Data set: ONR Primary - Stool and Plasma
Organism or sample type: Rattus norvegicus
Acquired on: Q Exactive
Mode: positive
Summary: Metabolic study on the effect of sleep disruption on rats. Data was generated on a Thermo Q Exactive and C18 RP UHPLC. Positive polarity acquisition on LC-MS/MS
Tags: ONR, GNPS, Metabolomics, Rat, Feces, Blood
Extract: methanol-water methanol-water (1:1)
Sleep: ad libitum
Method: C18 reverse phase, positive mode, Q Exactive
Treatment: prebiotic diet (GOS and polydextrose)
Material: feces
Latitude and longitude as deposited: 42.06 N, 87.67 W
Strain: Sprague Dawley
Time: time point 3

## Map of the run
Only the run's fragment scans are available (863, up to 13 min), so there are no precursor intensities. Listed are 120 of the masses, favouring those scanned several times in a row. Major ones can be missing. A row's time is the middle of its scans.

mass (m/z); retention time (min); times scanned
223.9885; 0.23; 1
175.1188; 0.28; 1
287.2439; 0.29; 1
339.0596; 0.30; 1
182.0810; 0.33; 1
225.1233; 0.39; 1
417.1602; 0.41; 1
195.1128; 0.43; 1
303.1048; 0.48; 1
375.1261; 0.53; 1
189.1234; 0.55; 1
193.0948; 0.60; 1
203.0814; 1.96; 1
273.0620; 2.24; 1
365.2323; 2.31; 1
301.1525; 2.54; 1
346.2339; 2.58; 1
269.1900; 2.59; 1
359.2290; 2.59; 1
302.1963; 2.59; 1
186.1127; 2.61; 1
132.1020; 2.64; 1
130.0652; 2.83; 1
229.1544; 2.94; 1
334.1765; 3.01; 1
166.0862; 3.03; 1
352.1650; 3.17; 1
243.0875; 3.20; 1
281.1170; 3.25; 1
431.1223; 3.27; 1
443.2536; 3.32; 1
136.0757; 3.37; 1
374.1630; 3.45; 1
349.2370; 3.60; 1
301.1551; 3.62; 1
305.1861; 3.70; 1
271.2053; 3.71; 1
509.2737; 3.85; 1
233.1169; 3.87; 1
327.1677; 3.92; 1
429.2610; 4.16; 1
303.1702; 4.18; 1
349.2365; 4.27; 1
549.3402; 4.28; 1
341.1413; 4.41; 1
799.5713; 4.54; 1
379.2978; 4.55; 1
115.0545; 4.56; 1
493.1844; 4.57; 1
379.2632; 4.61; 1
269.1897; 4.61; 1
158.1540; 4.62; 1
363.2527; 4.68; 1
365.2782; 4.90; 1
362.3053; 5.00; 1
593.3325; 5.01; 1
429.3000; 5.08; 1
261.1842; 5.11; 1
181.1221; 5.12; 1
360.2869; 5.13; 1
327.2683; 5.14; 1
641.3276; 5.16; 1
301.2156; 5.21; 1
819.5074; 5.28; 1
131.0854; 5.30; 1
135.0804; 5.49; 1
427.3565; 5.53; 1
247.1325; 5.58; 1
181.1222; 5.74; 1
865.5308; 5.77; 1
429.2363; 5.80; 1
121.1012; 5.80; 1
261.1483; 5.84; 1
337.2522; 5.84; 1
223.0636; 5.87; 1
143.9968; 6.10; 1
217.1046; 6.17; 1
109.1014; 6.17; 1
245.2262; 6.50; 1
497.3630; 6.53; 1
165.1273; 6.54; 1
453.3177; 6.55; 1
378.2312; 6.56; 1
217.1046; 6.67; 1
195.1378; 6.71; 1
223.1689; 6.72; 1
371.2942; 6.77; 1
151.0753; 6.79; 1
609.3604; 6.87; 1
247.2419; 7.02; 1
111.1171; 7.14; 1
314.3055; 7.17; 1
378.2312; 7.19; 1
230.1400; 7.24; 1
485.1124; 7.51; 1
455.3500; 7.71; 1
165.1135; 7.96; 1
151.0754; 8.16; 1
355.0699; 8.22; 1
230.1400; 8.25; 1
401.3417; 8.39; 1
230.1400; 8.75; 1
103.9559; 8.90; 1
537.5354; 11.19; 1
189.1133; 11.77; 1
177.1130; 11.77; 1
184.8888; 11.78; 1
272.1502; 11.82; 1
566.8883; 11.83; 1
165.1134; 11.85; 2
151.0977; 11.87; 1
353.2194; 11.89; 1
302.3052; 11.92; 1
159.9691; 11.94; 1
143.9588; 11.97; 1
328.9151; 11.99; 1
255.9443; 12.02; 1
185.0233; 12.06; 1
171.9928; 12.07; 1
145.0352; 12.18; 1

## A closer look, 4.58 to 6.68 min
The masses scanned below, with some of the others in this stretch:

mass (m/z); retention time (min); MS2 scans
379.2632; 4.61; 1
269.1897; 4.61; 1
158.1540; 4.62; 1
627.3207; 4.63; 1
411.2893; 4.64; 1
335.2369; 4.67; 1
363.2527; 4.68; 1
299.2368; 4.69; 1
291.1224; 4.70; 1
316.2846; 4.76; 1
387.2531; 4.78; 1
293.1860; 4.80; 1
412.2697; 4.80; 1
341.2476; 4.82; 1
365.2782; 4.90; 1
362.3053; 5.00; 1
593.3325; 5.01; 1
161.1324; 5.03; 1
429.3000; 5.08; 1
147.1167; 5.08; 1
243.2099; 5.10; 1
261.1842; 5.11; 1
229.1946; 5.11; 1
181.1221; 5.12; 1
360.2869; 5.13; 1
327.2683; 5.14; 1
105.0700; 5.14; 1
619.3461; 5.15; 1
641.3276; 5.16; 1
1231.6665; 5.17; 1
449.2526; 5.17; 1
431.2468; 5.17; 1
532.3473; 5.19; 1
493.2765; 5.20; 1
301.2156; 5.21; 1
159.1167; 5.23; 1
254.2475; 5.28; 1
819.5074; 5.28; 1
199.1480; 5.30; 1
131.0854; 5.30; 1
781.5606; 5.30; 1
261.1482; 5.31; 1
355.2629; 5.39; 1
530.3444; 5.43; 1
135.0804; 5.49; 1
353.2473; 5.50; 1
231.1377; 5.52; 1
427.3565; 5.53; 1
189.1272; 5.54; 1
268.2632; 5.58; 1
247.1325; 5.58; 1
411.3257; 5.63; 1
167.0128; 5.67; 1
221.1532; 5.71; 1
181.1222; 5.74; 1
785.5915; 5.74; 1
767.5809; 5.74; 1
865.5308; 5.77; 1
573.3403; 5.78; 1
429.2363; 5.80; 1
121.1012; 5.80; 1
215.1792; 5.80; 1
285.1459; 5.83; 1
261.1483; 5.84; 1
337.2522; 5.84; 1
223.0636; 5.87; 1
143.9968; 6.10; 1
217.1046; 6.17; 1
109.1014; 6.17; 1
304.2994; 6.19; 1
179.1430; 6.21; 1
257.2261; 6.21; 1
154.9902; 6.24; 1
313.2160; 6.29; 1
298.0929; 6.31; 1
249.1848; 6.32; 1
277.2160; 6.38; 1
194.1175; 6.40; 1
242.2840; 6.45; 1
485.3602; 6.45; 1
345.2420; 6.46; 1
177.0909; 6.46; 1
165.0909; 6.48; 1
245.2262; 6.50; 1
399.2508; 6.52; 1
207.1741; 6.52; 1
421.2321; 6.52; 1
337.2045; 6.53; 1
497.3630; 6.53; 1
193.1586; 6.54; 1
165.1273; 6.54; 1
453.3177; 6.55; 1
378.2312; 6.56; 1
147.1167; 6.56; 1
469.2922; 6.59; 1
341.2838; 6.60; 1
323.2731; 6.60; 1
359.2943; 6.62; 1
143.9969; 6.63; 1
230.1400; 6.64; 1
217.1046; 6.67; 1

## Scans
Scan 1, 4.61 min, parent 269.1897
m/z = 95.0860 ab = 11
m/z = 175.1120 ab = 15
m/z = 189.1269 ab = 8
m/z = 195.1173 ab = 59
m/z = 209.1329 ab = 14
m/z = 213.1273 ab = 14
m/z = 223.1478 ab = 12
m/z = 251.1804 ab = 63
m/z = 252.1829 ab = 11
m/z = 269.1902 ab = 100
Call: The ion is C19H25O+. Confidence 1.00.
Peaks:
- 95.0860 = C7H11+ loss of C12H14O
- 175.1120 = C12H15O+ loss of C7H10
- 189.1269 = C13H17O+ loss of C6H8
- 195.1173 = C15H15+ loss of C4H10O
- 209.1329 = C16H17+ loss of C3H8O
- 213.1273 = C15H17O+ loss of C4H8
- 223.1478 = C17H19+ loss of C2H6O
- 251.1804 = C19H23+ loss of H2O
- 269.1902 = precursor

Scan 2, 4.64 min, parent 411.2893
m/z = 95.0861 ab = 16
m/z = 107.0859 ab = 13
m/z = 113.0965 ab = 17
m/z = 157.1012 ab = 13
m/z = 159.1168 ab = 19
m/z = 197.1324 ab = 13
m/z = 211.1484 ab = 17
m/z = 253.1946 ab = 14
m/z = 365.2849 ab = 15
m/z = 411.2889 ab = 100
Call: The ion is C27H39O3+. Confidence 1.00.
Peaks:
- 95.0861 = C7H11+
- 107.0859 = C8H11+
- 113.0965 = C7H13O+
- 157.1012 = C12H13+
- 159.1168 = C12H15+
- 197.1324 = C15H17+
- 211.1484 = C16H19+
- 365.2849 = C26H37O+ loss of CH2O2
- 411.2889 = precursor

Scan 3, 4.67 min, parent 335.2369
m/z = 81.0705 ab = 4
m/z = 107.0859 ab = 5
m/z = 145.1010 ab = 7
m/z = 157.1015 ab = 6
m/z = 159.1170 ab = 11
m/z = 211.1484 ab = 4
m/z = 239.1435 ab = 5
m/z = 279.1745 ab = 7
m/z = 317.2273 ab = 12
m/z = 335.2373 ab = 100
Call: The ion is C24H31O+. Possibly formed in the source. Confidence 0.92.
Peaks:
- 81.0705 = C6H9+
- 107.0859 = C8H11+
- 145.1010 = C11H13+ loss of C13H18O
- 157.1015 = C12H13+ loss of C12H18O
- 159.1170 = C12H15+ loss of C12H16O
- 211.1484 = C16H19+ loss of C8H12O
- 239.1435 = C17H19O+ loss of C7H12
- 279.1745 = C20H23O+ loss of C4H8
- 317.2273 = C24H29+ loss of H2O
- 335.2373 = precursor

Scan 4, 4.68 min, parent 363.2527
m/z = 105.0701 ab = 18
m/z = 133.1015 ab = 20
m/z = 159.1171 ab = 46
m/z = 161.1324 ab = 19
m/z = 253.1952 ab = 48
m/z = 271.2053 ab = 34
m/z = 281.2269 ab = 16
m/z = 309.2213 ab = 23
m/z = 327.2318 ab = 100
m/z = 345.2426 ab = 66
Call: Level 3: related to the [M+H]+ ion of Digitoxigenin, CC12CCC(O)CC1CCC1C2CCC2(C)C(C3=CC(=O)OC3)CCC12O, with -C (-12.0000 Da). That gives C22H34O4 ([M+H]+). The link is tentative.
Peaks:
- 105.0701 = C8H9+
- 133.1015 = C10H13+
- 159.1171 = C12H15+
- 161.1324 = C12H17+
- 281.2269 = C21H29+
- 309.2213 = C22H29O+ loss of 3 H2O
- 327.2318 = C22H31O2+ loss of 2 H2O
- 345.2426 = C22H33O3+ loss of H2O

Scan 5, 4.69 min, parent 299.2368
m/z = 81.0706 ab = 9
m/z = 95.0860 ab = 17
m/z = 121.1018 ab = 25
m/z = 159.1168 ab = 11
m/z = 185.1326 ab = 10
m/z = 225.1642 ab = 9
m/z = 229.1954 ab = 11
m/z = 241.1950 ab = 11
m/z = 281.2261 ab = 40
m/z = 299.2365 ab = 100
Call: The ion is C21H31O+. Confidence 1.00.
Ranked candidates for C21H32O2 [M+H-H2O]+:
- 15% 5beta-pregnan-3,20-dione, CC(=O)C1CCC2C3CCC4CC(=O)CCC4(C)C3CCC12C
- 4% C=C1CCC2C3CCC4CC(C)(O)CCC4(C=O)C3CCC12C
- 81% other
Peaks:
- 81.0706 = C6H9+
- 95.0860 = C7H11+
- 121.1018 = C9H13+ loss of C12H18O
- 159.1168 = C12H15+ loss of C9H16O
- 185.1326 = C14H17+ loss of C7H14O
- 225.1642 = C17H21+ loss of C4H10O
- 229.1954 = C17H25+ loss of C4H6O
- 241.1950 = C18H25+ loss of C3H6O
- 281.2261 = C21H29+ loss of H2O
- 299.2365 = precursor

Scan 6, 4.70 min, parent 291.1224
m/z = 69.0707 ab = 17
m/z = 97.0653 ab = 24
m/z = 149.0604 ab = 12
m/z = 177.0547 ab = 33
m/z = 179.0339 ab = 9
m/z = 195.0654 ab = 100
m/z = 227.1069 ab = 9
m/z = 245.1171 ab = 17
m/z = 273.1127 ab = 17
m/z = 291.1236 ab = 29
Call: Ion C16H19O5+, likely [M+H]+ of C16H18O5; structure open. Confidence 0.81.
Peaks:
- 69.0707 = C5H9+
- 97.0653 = C6H9O+ loss of C10H10O4
- 149.0604 = C9H9O2+ loss of C7H10O3
- 177.0547 = C10H9O3+ loss of C6H10O2
- 179.0339 = C9H7O4+ loss of C7H12O
- 195.0654 = C10H11O4+ loss of C6H8O
- 227.1069 = C15H15O2+ loss of CH2O2 + H2O
- 245.1171 = C15H17O3+ loss of CH2O2
- 273.1127 = C16H17O4+ loss of H2O
- 291.1236 = precursor

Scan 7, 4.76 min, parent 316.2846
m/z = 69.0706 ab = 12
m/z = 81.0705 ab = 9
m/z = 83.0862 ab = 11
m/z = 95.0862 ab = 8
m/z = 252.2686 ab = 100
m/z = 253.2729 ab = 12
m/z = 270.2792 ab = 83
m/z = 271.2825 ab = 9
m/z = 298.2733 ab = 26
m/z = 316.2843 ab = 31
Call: Ion C18H38NO3+, likely [M+H]+ of C18H37NO3; structure open. Confidence 0.99.
Peaks:
- 69.0706 = C5H9+
- 81.0705 = C6H9+
- 83.0862 = C6H11+
- 95.0862 = C7H11+
- 252.2686 = C17H34N+ loss of CH2O2 + H2O
- 270.2792 = C17H36NO+ loss of CH2O2
- 316.2843 = precursor

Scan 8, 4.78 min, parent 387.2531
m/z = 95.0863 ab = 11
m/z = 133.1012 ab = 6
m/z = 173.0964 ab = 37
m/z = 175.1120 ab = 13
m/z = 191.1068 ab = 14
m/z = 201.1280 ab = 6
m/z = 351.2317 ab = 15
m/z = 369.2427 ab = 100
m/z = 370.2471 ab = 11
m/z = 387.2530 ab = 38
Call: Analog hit: Muricholic acid | CC(CCC(=O)O)C1CCC2C3C(O)C(O)C4CC(O)CCC4(C)C3CCC12C | [M+H-2H2O]+ | delta +13.9793 | +O -H2. Ion formula C24H35O4+. Most simply CH2 oxidized to a carbonyl, position undetermined. The formula is firmer than the structure.
Peaks:
- 95.0863 = C7H11+
- 133.1012 = C10H13+
- 173.0964 = C12H13O+
- 175.1120 = C12H15O+
- 191.1068 = C12H15O2+ loss of C12H20O2
- 201.1280 = C14H17O+ loss of C10H18O3
- 351.2317 = C24H31O2+ loss of 2 H2O
- 369.2427 = C24H33O3+ loss of H2O
- 387.2530 = precursor

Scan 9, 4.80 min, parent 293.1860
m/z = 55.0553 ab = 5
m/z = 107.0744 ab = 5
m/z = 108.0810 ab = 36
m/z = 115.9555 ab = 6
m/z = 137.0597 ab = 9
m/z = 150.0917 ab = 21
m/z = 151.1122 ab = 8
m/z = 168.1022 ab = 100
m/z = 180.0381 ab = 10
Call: The ion is C16H25N2O3+. Confidence 0.98.
Peaks:
- 55.0553 = C4H7+
- 108.0810 = C7H10N+ loss of C9H15NO3
- 137.0597 = C8H9O2+ loss of C8H16N2O
- 150.0917 = C9H12NO+ loss of C7H13NO2
- 151.1122 = C10H15O+ loss of C6H10N2O2
- 168.1022 = C9H14NO2+ loss of C7H11NO

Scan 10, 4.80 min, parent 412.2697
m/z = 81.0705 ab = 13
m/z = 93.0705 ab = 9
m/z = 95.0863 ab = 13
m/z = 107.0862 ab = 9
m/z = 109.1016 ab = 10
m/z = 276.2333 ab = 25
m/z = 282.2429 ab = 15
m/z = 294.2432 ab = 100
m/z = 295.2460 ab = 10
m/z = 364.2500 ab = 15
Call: The ion is C22H38NO6+. Confidence 0.97.
Peaks:
- 81.0705 = C6H9+
- 93.0705 = C7H9+
- 95.0863 = C7H11+
- 107.0862 = C8H11+
- 109.1016 = C8H13+
- 276.2333 = C18H30NO+ loss of C4H8O5
- 282.2429 = C17H32NO2+ loss of C5H6O4
- 294.2432 = C18H32NO2+ loss of C4H6O4
- 364.2500 = C21H34NO4+ loss of CH4O2

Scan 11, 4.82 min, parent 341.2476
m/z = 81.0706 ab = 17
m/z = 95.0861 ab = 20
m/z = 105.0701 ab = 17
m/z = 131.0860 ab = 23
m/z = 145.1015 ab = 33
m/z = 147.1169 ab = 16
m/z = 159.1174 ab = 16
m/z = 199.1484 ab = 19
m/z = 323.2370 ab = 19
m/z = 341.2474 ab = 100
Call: The ion is C23H33O2+. Confidence 1.00.
Peaks:
- 81.0706 = C6H9+
- 95.0861 = C7H11+
- 105.0701 = C8H9+
- 131.0860 = C10H11+
- 145.1015 = C11H13+ loss of C12H20O2
- 147.1169 = C11H15+ loss of C12H18O2
- 159.1174 = C12H15+ loss of C11H18O2
- 199.1484 = C15H19+ loss of C8H14O2
- 323.2370 = C23H31O+ loss of H2O
- 341.2474 = precursor

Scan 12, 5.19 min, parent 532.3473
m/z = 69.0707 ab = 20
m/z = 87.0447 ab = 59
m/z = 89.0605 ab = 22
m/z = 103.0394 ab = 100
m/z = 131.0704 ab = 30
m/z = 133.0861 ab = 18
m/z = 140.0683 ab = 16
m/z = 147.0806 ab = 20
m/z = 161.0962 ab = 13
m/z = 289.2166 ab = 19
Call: Ion C27H50NO9+, likely [M+NH4]+ of C27H46O9; structure open. Confidence 0.96.
Peaks:
- 69.0707 = C5H9+
- 87.0447 = C4H7O2+
- 89.0605 = C4H9O2+
- 103.0394 = C4H7O3+
- 131.0704 = C6H11O3+
- 133.0861 = C6H13O3+
- 147.0806 = C10H11O+
- 161.0962 = C11H13O+
- 289.2166 = C19H29O2+

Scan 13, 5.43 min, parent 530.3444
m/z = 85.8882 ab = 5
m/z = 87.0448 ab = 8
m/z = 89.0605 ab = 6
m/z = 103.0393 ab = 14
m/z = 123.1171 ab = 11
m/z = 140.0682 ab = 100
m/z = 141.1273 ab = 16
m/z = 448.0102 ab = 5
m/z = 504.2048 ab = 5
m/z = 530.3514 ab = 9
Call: Tentative composition C29H49NNaO6+. Another ion of the same compound would help confirm this. Confidence 0.69.
Peaks:
- 87.0448 = C4H7O2+
- 103.0393 = C4H7O3+
- 123.1171 = C9H15+
- 140.0682 = C5H11NNaO2+
- 141.1273 = C9H17O+
- 530.3514 = precursor

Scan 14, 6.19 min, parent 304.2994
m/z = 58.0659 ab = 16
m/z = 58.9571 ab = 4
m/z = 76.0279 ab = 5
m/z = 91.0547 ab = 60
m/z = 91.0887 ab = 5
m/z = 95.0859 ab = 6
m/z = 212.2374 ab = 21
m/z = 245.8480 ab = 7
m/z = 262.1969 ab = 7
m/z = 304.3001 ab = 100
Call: [M]+ of C21H38N: Benzododecinium, CCCCCCCCCCCC[N+](C)(C)Cc1ccccc1, or an isomer much like it. Confidence 0.94. Likely class: Benzene and substituted derivatives.
Peaks:
- 58.0659 = C3H8N+
- 91.0547 = C7H7+
- 95.0859 = C7H11+
- 212.2374 = C14H30N+ loss of C7H8
- 304.3001 = precursor

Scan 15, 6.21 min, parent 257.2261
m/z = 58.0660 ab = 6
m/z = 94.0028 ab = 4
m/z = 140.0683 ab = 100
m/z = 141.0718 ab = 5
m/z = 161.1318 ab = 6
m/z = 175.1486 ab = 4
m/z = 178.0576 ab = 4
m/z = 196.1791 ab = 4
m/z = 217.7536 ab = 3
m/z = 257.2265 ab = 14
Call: The ion is C19H29+. A better scan would help confirm this. Much of the strong signal is not assigned to this ion.

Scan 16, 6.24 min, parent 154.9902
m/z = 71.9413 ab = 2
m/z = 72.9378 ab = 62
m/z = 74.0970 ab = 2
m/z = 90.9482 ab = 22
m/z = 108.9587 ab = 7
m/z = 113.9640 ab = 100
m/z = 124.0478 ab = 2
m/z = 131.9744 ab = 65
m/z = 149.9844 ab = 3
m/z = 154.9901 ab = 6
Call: Likely inorganic or metal-containing ion. Confidence 0.80.

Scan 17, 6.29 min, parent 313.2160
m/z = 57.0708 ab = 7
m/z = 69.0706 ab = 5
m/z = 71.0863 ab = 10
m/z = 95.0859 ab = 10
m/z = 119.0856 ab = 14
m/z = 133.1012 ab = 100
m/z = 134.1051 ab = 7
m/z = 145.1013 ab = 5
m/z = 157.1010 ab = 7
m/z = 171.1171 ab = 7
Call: The ion is C21H29O2+. Confidence 1.00.
Ranked candidates for C21H28O2 [M+H]+:
- 13% CC(=O)OC1CCC2C3CCc4cc(C)ccc4C3CCC12C
- 8% CC(=O)OC1CCC2C3CCc4c(C)cccc4C3CCC12C
- 79% other
Peaks:
- 57.0708 = C4H9+
- 69.0706 = C5H9+
- 71.0863 = C5H11+
- 95.0859 = C7H11+
- 119.0856 = C9H11+ loss of C12H18O2
- 133.1012 = C10H13+ loss of C11H16O2
- 145.1013 = C11H13+ loss of C10H16O2
- 157.1010 = C12H13+ loss of C9H16O2
- 171.1171 = C13H15+ loss of C8H14O2

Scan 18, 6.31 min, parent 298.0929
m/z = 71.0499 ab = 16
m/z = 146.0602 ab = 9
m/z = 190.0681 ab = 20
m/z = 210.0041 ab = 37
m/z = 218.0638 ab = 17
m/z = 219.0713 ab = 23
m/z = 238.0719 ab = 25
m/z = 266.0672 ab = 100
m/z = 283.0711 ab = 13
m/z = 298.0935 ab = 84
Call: Ion C14H20NO2S2+, likely [M+H]+ of C14H19NO2S2; structure open. Confidence 0.85.
Peaks:
- 71.0499 = C4H7O+
- 146.0602 = C9H8NO+ loss of C5H12OS2
- 190.0681 = C11H12NS+ loss of C3H8O2S
- 210.0041 = C9H8NOS2+ loss of C5H12O
- 218.0638 = C12H12NOS+
- 219.0713 = C12H13NOS+•
- 238.0719 = C12H16NS2+ loss of C2H4O2
- 266.0672 = C13H16NOS2+ loss of CH4O
- 283.0711 = C13H17NO2S2+•
- 298.0935 = precursor

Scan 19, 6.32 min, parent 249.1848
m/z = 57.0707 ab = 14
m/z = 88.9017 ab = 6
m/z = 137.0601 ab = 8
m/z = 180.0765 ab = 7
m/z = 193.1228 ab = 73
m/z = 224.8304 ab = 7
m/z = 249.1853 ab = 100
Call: [M+H]+ of C16H24O2, probably 3',5'-Bis(tert-butyl)-4'-hydroxyacetophenone, CC(=O)c1cc(C(C)(C)C)c(O)c(C(C)(C)C)c1. Confidence 0.75.
Ranked candidates for C16H24O2 [M+H]+:
- 75% 3',5'-Bis(tert-butyl)-4'-hydroxyacetophenone, CC(=O)c1cc(C(C)(C)C)c(O)c(C(C)(C)C)c1
- 3% 1-(3,5-ditert-butyl-2-hydroxyphenyl)ethanone, CC(=O)c1cc(C(C)(C)C)cc(C(C)(C)C)c1O
- 3% 7-tert-butyl-2,2,8-trimethyl-3,4-dihydrochromen-6-ol, Cc1c2c(cc(O)c1C(C)(C)C)CCC(C)(C)O2
- 19% other
Peaks:
- 57.0707 = C4H9+ from *C(C)(C)C
- 137.0601 = C8H9O2+ loss of C8H16
- 193.1228 = C12H17O2+ from *c1cc(C(C)=O)cc(C(C)(C)C)c1O
- 249.1853 = precursor

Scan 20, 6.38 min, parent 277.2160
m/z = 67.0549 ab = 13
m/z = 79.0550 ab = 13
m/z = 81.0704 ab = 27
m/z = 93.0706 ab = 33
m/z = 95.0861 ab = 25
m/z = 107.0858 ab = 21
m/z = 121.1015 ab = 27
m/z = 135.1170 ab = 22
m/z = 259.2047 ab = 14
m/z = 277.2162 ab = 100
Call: Level 3: C18H30O3 | [M+H-H2O]+ | FA 18:3;O or isomer.
Peaks:
- 67.0549 = C5H7+
- 79.0550 = C6H7+ loss of C12H22O2
- 81.0704 = C6H9+ loss of C12H20O2
- 93.0706 = C7H9+ loss of C11H20O2
- 95.0861 = C7H11+ loss of C11H18O2
- 107.0858 = C8H11+ loss of C10H18O2
- 121.1015 = C9H13+ loss of C9H16O2
- 135.1170 = C10H15+ loss of C8H14O2
- 277.2162 = precursor

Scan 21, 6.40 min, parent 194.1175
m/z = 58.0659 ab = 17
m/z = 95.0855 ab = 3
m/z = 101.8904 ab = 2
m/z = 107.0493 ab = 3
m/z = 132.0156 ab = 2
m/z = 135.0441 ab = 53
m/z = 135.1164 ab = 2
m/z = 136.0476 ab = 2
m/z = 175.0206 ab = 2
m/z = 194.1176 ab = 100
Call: [M]+ of C11H16NO2; best candidate, uncertain: (4-carboxyphenyl)methyl-trimethylazanium, C[N+](C)(C)Cc1ccc(C(=O)O)cc1. Confidence 0.57.
Ranked candidates for C11H16NO2 [M]+:
- 57% (4-carboxyphenyl)methyl-trimethylazanium, C[N+](C)(C)Cc1ccc(C(=O)O)cc1
- 6% (3-carboxyphenyl)methyl-trimethylazanium, C[N+](C)(C)Cc1cccc(C(=O)O)c1
- 37% other
Peaks:
- 58.0659 = C3H8N+ loss of C8H8O2
- 95.0855 = C7H11+ loss of C4H5NO2
- 107.0493 = C7H7O+ loss of C4H9NO
- 135.0441 = C8H7O2+ loss of C3H9N
- 194.1176 = precursor

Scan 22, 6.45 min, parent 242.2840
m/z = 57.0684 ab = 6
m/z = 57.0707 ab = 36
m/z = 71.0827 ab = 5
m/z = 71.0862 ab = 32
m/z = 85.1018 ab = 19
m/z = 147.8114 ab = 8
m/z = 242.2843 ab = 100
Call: The ion is C16H36N+. Confidence 1.00.
Peaks:
- 57.0707 = C4H9+ loss of C12H27N
- 71.0862 = C5H11+ loss of C11H25N
- 85.1018 = C6H13+ loss of C10H23N
- 242.2843 = precursor

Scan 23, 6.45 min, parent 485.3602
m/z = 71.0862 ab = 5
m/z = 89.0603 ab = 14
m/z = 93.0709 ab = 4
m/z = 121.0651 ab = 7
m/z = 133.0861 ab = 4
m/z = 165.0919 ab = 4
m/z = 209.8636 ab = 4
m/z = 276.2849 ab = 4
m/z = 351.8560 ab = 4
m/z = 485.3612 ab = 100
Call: Tentatively the lipid MG 26:4 (C29H50O4, [M+Na]+). Confidence 0.52.
Peaks:
- 71.0862 = C5H11+
- 93.0709 = C7H9+
- 121.0651 = C8H9O+
- 165.0919 = C10H13O2+
- 485.3612 = precursor

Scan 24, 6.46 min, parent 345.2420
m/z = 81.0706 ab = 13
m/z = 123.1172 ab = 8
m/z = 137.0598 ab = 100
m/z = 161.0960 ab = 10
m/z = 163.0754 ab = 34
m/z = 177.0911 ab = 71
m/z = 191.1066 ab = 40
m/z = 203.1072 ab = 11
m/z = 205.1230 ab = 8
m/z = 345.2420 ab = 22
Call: The ion is C22H33O3+. Confidence 1.00.
Peaks:
- 81.0706 = C6H9+
- 123.1172 = C9H15+
- 137.0598 = C8H9O2+
- 161.0960 = C11H13O+ loss of C11H20O2
- 163.0754 = C10H11O2+ loss of C12H22O
- 177.0911 = C11H13O2+ loss of C11H20O
- 191.1066 = C12H15O2+ loss of C10H18O
- 203.1072 = C13H15O2+ loss of C9H18O
- 205.1230 = C13H17O2+ loss of C9H16O
- 345.2420 = precursor

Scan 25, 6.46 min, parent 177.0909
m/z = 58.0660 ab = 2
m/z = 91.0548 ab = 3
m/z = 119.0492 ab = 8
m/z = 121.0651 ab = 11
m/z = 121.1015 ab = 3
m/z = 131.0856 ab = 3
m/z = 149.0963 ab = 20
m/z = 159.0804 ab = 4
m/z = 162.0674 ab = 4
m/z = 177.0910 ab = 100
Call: The ion is C11H13O2+. Confidence 1.00.
Peaks:
- 91.0548 = C7H7+ loss of C4H6O2
- 119.0492 = C8H7O+ loss of C3H6O
- 121.0651 = C8H9O+ loss of C3H4O
- 121.1015 = C9H13+ loss of C2O2
- 131.0856 = C10H11+ loss of CH2O2
- 149.0963 = C10H13O+ loss of CO
- 159.0804 = C11H11O+ loss of H2O
- 162.0674 = C10H10O2+•
- 177.0910 = precursor

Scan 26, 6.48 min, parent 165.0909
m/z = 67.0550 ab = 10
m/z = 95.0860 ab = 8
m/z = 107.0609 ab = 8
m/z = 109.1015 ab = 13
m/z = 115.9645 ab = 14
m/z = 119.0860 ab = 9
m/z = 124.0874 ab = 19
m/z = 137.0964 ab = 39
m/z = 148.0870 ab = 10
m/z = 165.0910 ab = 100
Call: Ion C10H13O2+, likely [M+H]+ of C10H12O2; structure open. Confidence 0.71.
Ranked candidates for C10H12O2 [M+H]+:
- 27% Duroquinone, CC1=C(C)C(=O)C(C)=C(C)C1=O
- 4% CC1=C2CCC(C)C=C2OC1=O
- 69% other
Peaks:
- 67.0550 = C5H7+ loss of C5H6O2
- 95.0860 = C7H11+ loss of C3H2O2
- 109.1015 = C8H13+ loss of C2O2
- 119.0860 = C9H11+ loss of CH2O2
- 137.0964 = C9H13O+ loss of CO
- 165.0910 = precursor

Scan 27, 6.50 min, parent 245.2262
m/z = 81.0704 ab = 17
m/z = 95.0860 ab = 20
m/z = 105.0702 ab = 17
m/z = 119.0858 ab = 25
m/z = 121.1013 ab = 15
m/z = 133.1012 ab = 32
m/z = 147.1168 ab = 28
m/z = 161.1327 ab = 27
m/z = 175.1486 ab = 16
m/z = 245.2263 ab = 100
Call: The ion is C18H29+. Confidence 1.00.
Peaks:
- 81.0704 = C6H9+ loss of C12H20
- 95.0860 = C7H11+ loss of C11H18
- 105.0702 = C8H9+ loss of C10H20
- 119.0858 = C9H11+ loss of C9H18
- 121.1013 = C9H13+ loss of C9H16
- 133.1012 = C10H13+ loss of C8H16
- 147.1168 = C11H15+ loss of C7H14
- 161.1327 = C12H17+ loss of C6H12
- 175.1486 = C13H19+ loss of C5H10
- 245.2263 = precursor

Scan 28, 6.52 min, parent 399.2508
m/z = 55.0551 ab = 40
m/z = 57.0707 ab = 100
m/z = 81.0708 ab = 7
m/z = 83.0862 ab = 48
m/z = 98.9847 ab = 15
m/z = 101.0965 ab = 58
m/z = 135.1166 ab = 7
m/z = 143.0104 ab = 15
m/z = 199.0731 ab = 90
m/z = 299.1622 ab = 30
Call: Best structure, with high confidence: Tri(butoxyethyl)phosphate, CCCCOCCOP(=O)(OCCOCCCC)OCCOCCCC (C18H39O7P, [M+H]+). Confidence 0.96.
Ranked candidates for C18H39O7P [M+H]+:
- 96% Tri(butoxyethyl)phosphate, CCCCOCCOP(=O)(OCCOCCCC)OCCOCCCC
- 4% other
Peaks:
- 55.0551 = C4H7+
- 57.0707 = C4H9+ from *CCCC
- 81.0708 = C6H9+
- 83.0862 = C6H11+
- 98.9847 = H4O4P+
- 101.0965 = C6H13O+ from *CCOCCCC
- 135.1166 = C10H15+
- 143.0104 = C2H8O5P+
- 199.0731 = C6H16O5P+
- 299.1622 = C12H28O6P+ from *OP(=O)(OCCOCCCC)OCCOCCCC

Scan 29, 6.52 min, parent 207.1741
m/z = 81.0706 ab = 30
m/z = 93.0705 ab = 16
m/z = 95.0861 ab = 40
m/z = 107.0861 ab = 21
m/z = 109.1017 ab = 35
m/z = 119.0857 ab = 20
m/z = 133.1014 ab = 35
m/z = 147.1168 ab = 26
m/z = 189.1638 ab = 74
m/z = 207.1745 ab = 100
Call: The ion is C14H23O+. Confidence 1.00.
Peaks:
- 81.0706 = C6H9+ loss of C8H14O
- 93.0705 = C7H9+ loss of C7H14O
- 95.0861 = C7H11+ loss of C7H12O
- 107.0861 = C8H11+ loss of C6H12O
- 109.1017 = C8H13+ loss of C6H10O
- 119.0857 = C9H11+ loss of C5H12O
- 133.1014 = C10H13+ loss of C4H10O
- 147.1168 = C11H15+ loss of C3H8O
- 189.1638 = C14H21+ loss of H2O
- 207.1745 = precursor

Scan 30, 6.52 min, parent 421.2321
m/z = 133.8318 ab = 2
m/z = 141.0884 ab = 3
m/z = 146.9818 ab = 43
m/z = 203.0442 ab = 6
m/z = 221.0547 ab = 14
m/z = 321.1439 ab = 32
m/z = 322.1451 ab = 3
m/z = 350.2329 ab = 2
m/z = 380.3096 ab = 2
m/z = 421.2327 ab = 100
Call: Elutes with scan 28, and the two masses fit one molecule, C18H39O7P, as [M+H]+ there and [M+Na]+ here. That would make the ion C18H39NaO7P+.
Ranked candidates for C18H39O7P [M+Na]+:
- 17% Tri(butoxyethyl)phosphate, CCCCOCCOP(=O)(OCCOCCCC)OCCOCCCC
- 83% other
Peaks:
- 141.0884 = C6H14NaO2+
- 146.9818 = C2H5NaO4P+
- 203.0442 = C6H13NaO4P+
- 221.0547 = C6H15NaO5P+
- 321.1439 = C12H27NaO6P+ loss of C6H12O
- 421.2327 = precursor

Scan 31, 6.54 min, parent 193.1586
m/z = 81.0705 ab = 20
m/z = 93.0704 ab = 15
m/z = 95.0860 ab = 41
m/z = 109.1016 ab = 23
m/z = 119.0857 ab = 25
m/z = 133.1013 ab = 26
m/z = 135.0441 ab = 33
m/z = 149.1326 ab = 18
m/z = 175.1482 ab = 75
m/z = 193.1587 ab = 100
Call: The ion is C13H21O+. Confidence 1.00.
Peaks:
- 81.0705 = C6H9+ loss of C7H12O
- 93.0704 = C7H9+ loss of C6H12O
- 95.0860 = C7H11+ loss of C6H10O
- 109.1016 = C8H13+ loss of C5H8O
- 119.0857 = C9H11+ loss of C4H10O
- 133.1013 = C10H13+ loss of C3H8O
- 149.1326 = C11H17+ loss of C2H4O
- 175.1482 = C13H19+ loss of H2O
- 193.1587 = precursor

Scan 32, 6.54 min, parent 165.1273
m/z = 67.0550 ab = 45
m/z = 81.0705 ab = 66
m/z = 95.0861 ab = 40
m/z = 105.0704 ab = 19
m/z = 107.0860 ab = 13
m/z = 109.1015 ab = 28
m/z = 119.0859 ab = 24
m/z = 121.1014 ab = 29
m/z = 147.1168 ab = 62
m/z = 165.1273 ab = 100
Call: Ion C11H17O+, likely [M+H]+ of C11H16O; structure open. Confidence 0.79.
Ranked candidates for C11H16O [M+H]+:
- 10% bicyclo[5.3.1]undec-7-en-2-one, O=C1CCCCC2=CCCC1C2
- 90% other
Peaks:
- 67.0550 = C5H7+ loss of C6H10O
- 81.0705 = C6H9+ loss of C5H8O
- 95.0861 = C7H11+ loss of C4H6O
- 105.0704 = C8H9+ loss of C3H8O
- 107.0860 = C8H11+ loss of C3H6O
- 109.1015 = C8H13+ loss of C3H4O
- 119.0859 = C9H11+ loss of C2H6O
- 121.1014 = C9H13+ loss of C2H4O
- 147.1168 = C11H15+ loss of H2O
- 165.1273 = precursor

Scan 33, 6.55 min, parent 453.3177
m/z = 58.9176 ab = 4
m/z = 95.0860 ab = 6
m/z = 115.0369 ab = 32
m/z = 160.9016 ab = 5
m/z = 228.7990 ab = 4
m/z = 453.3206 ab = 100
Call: Tentative composition C24H46NaO6+. Confidence 0.54.
Ranked candidates for C24H46O6 [M+Na]+:
- 30% Sorbitan stearate, CCCCCCCCCCCCCCCCCC(=O)OCC(O)C1OCC(O)C1O
- 70% other
Peaks:
- 95.0860 = C7H11+
- 115.0369 = C3H8NaO3+
- 453.3206 = precursor

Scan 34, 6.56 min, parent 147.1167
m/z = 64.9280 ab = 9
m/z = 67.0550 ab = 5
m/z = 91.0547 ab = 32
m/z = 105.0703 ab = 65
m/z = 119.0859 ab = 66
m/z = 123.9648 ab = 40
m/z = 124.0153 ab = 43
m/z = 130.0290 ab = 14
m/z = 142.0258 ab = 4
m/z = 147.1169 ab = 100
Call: Comes out with scan 32, and the two masses fit one molecule, C11H16O, as [M+H]+ there and [M+H-H2O]+ here. That would make the ion C11H15+.
Peaks:
- 67.0550 = C5H7+ loss of C6H8
- 91.0547 = C7H7+ loss of C4H8
- 105.0703 = C8H9+ loss of C3H6
- 119.0859 = C9H11+ loss of C2H4
- 147.1169 = precursor

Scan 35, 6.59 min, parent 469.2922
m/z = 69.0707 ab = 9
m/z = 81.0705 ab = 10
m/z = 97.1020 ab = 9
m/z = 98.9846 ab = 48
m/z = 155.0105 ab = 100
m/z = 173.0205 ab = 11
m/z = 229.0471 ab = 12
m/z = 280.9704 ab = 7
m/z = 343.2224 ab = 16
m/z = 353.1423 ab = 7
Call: Probably LPG O-16:1, C22H45O8P, as [M+H]+. Confidence 0.89.
Peaks:
- 69.0707 = C5H9+
- 81.0705 = C6H9+
- 97.1020 = C7H13+
- 98.9846 = H4O4P+
- 155.0105 = C3H8O5P+
- 173.0205 = C3H10O6P+
- 229.0471 = C6H14O7P+

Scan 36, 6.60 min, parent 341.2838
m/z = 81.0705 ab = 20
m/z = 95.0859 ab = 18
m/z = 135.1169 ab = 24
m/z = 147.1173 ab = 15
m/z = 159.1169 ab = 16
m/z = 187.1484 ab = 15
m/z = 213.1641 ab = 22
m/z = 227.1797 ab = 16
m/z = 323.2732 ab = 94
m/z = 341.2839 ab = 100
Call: The ion is C24H37O+. Confidence 1.00.
Ranked candidates:
- 4% CC(CCC=O)C1CCC2C3CCC4CC(O)CCC4(C)C3=CCC12C as [M+H-H2O]+
- 3% CC(=O)CCCC1CCC2C3CC=C4CC(O)CCC4(C)C3CCC12C as [M+H-H2O]+
- 3% Lithocholic acid, CC(CCC(=O)O)C1CCC2C3CCC4CC(O)CCC4(C)C3CCC12C as [M+H-2H2O]+
- 90% other
Peaks:
- 81.0705 = C6H9+
- 95.0859 = C7H11+
- 135.1169 = C10H15+
- 147.1173 = C11H15+ loss of C13H22O
- 159.1169 = C12H15+ loss of C12H22O
- 187.1484 = C14H19+ loss of C10H18O
- 213.1641 = C16H21+ loss of C8H16O
- 227.1797 = C17H23+ loss of C7H14O
- 323.2732 = C24H35+ loss of H2O
- 341.2839 = precursor

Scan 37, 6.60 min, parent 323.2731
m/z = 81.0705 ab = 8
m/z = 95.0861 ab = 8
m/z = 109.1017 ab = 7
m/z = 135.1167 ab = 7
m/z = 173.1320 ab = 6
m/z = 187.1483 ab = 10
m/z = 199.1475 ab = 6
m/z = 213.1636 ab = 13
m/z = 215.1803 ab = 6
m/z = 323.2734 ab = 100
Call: The ion is C24H35+. Confidence 0.94.
Peaks:
- 81.0705 = C6H9+
- 95.0861 = C7H11+
- 109.1017 = C8H13+
- 135.1167 = C10H15+ loss of C14H20
- 173.1320 = C13H17+ loss of C11H18
- 187.1483 = C14H19+ loss of C10H16
- 213.1636 = C16H21+ loss of C8H14
- 215.1803 = C16H23+ loss of C8H12
- 323.2734 = precursor

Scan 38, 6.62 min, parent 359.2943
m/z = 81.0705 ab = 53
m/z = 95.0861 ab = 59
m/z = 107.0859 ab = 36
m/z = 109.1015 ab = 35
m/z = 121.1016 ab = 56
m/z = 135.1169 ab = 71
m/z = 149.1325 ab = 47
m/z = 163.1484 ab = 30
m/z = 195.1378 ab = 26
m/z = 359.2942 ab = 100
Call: C24H40O3, seen as [M+H-H2O]+. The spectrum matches Lithocholic acid, CC(CCC(=O)O)C1CCC2C3CCC4CC(O)CCC4(C)C3CCC12C (MSI level 2).
Peaks:
- 81.0705 = C6H9+
- 95.0861 = C7H11+
- 107.0859 = C8H11+
- 109.1015 = C8H13+
- 121.1016 = C9H13+
- 135.1169 = C10H15+
- 149.1325 = C11H17+
- 163.1484 = C12H19+ loss of C12H20O2
- 195.1378 = C12H19O2+ loss of C12H20
- 359.2942 = precursor

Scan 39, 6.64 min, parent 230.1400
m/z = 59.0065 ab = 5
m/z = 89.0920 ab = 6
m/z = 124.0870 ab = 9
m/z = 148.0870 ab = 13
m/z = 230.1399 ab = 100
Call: Tentative composition C12H16N5+. Confidence 0.76.
Peaks:
- 124.0870 = C6H10N3+ loss of C6H6N2
- 148.0870 = C8H10N3+ loss of C4H6N2
- 230.1399 = precursor

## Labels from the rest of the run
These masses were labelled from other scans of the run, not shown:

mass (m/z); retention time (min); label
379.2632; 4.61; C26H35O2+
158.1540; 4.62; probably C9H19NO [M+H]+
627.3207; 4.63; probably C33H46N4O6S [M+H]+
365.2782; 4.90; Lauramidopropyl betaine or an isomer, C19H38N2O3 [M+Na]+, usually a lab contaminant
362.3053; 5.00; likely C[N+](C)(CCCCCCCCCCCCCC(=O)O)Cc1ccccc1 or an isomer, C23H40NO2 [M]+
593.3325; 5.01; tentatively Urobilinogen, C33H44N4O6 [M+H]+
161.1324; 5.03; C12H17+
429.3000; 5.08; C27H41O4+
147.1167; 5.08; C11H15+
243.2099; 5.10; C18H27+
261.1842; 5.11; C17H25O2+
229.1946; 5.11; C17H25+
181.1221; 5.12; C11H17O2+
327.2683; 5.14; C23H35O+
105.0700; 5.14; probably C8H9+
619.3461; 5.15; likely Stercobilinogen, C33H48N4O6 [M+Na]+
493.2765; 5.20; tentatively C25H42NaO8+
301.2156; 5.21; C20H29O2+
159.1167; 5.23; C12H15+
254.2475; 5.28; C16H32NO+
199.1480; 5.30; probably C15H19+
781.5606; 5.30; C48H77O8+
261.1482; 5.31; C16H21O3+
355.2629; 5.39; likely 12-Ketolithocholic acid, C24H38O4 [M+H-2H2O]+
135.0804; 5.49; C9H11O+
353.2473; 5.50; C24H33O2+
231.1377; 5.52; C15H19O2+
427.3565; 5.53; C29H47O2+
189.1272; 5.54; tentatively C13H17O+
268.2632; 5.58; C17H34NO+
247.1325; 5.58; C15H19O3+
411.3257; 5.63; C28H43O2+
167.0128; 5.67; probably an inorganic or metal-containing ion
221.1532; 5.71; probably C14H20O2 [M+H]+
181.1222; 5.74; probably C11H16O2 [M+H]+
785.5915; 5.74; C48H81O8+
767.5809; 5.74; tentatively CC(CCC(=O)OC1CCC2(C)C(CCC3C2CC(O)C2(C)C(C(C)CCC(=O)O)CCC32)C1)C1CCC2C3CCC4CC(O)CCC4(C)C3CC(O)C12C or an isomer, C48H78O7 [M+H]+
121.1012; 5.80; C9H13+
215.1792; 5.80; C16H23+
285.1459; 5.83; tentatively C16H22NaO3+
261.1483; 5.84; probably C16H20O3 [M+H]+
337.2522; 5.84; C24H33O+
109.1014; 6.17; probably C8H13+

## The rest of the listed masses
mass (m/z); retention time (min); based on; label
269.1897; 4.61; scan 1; C19H25O+
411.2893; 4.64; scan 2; C27H39O3+
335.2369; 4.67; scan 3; C24H31O+
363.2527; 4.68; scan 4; probably C22H34O4 [M+H]+
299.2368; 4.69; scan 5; C21H31O+
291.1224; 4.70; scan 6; probably C16H18O5 [M+H]+
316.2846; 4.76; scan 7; probably C18H37NO3 [M+H]+
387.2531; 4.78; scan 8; C24H35O4+
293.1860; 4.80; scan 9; C16H25N2O3+
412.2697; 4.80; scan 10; C22H38NO6+
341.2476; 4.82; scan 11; C23H33O2+
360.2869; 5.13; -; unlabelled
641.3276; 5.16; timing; probably [M+2Na-H]+ of the molecule that gives 619.3461 (likely Stercobilinogen)
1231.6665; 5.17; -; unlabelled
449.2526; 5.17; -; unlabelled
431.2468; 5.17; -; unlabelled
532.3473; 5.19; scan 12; probably C27H46O9 [M+NH4]+
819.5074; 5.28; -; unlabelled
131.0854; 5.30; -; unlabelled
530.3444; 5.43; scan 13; tentatively C29H49NNaO6+
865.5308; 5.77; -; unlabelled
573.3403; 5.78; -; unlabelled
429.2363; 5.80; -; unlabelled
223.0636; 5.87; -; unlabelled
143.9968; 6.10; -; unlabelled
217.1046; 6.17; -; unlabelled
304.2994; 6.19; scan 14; Benzododecinium or an isomer, C21H38N [M]+, usually a lab contaminant
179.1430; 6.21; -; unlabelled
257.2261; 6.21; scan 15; probably C19H29+ (the spectrum may be mixed)
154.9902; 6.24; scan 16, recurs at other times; probably an inorganic or metal-containing ion (perhaps background, or a peak's tail)
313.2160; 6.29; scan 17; C21H29O2+
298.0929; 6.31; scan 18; probably C14H19NO2S2 [M+H]+
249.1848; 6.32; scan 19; likely 3',5'-Bis(tert-butyl)-4'-hydroxyacetophenone, C16H24O2 [M+H]+, usually a lab contaminant
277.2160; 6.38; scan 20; tentatively FA 18:3;O or an isomer, C18H30O3 [M+H-H2O]+
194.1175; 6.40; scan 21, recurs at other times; tentatively (4-carboxyphenyl)methyl-trimethylazanium, C11H16NO2 [M]+, usually a lab contaminant (perhaps background, or a peak's tail)
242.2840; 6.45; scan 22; C16H36N+
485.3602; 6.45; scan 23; tentatively MG 26:4, C29H50O4 [M+Na]+
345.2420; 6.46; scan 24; C22H33O3+
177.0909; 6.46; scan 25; C11H13O2+
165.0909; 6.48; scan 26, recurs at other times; probably C10H12O2 [M+H]+ (perhaps background, or a peak's tail)
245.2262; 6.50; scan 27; C18H29+
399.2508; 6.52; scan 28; Tri(butoxyethyl)phosphate, C18H39O7P [M+H]+, usually a lab contaminant
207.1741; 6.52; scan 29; C14H23O+
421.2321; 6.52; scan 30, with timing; probably [M+Na]+ of the molecule that gives 399.2508 (Tri(butoxyethyl)phosphate), usually a lab contaminant
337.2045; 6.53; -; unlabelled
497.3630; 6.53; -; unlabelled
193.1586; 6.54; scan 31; C13H21O+
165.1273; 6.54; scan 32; probably C11H16O [M+H]+
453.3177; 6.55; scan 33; tentatively C24H46NaO6+
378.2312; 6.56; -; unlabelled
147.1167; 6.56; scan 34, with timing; probably [M+H-H2O]+ of the molecule that gives 165.1273 (C11H16O)
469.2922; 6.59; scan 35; likely LPG O-16:1, C22H45O8P [M+H]+
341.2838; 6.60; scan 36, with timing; probably [M+H-2H2O]+ of the molecule that gives 359.2943 (putatively Lithocholic acid)
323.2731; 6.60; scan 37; C24H35+
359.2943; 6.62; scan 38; putatively Lithocholic acid, C24H40O3 [M+H-H2O]+
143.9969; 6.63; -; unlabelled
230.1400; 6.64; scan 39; tentatively C12H16N5+
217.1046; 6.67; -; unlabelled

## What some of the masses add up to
- At 5.15 min, 2 masses probably come from one molecule, likely Stercobilinogen (C33H48N4O6): 619.3461 [M+Na]+ and 641.3276 [M+2Na-H]+.
- At 6.52 min, 2 masses probably come from one molecule, Tri(butoxyethyl)phosphate (C18H39O7P), usually a lab contaminant: 399.2508 [M+H]+ and 421.2321 [M+Na]+.
- At 6.54 min, 2 masses probably come from one molecule, C11H16O: 165.1273 [M+H]+ and 147.1167 [M+H-H2O]+.
- At 6.62 min, 2 masses probably come from one molecule, putatively Lithocholic acid (C24H40O3): 359.2943 [M+H-H2O]+ and 341.2838 [M+H-2H2O]+.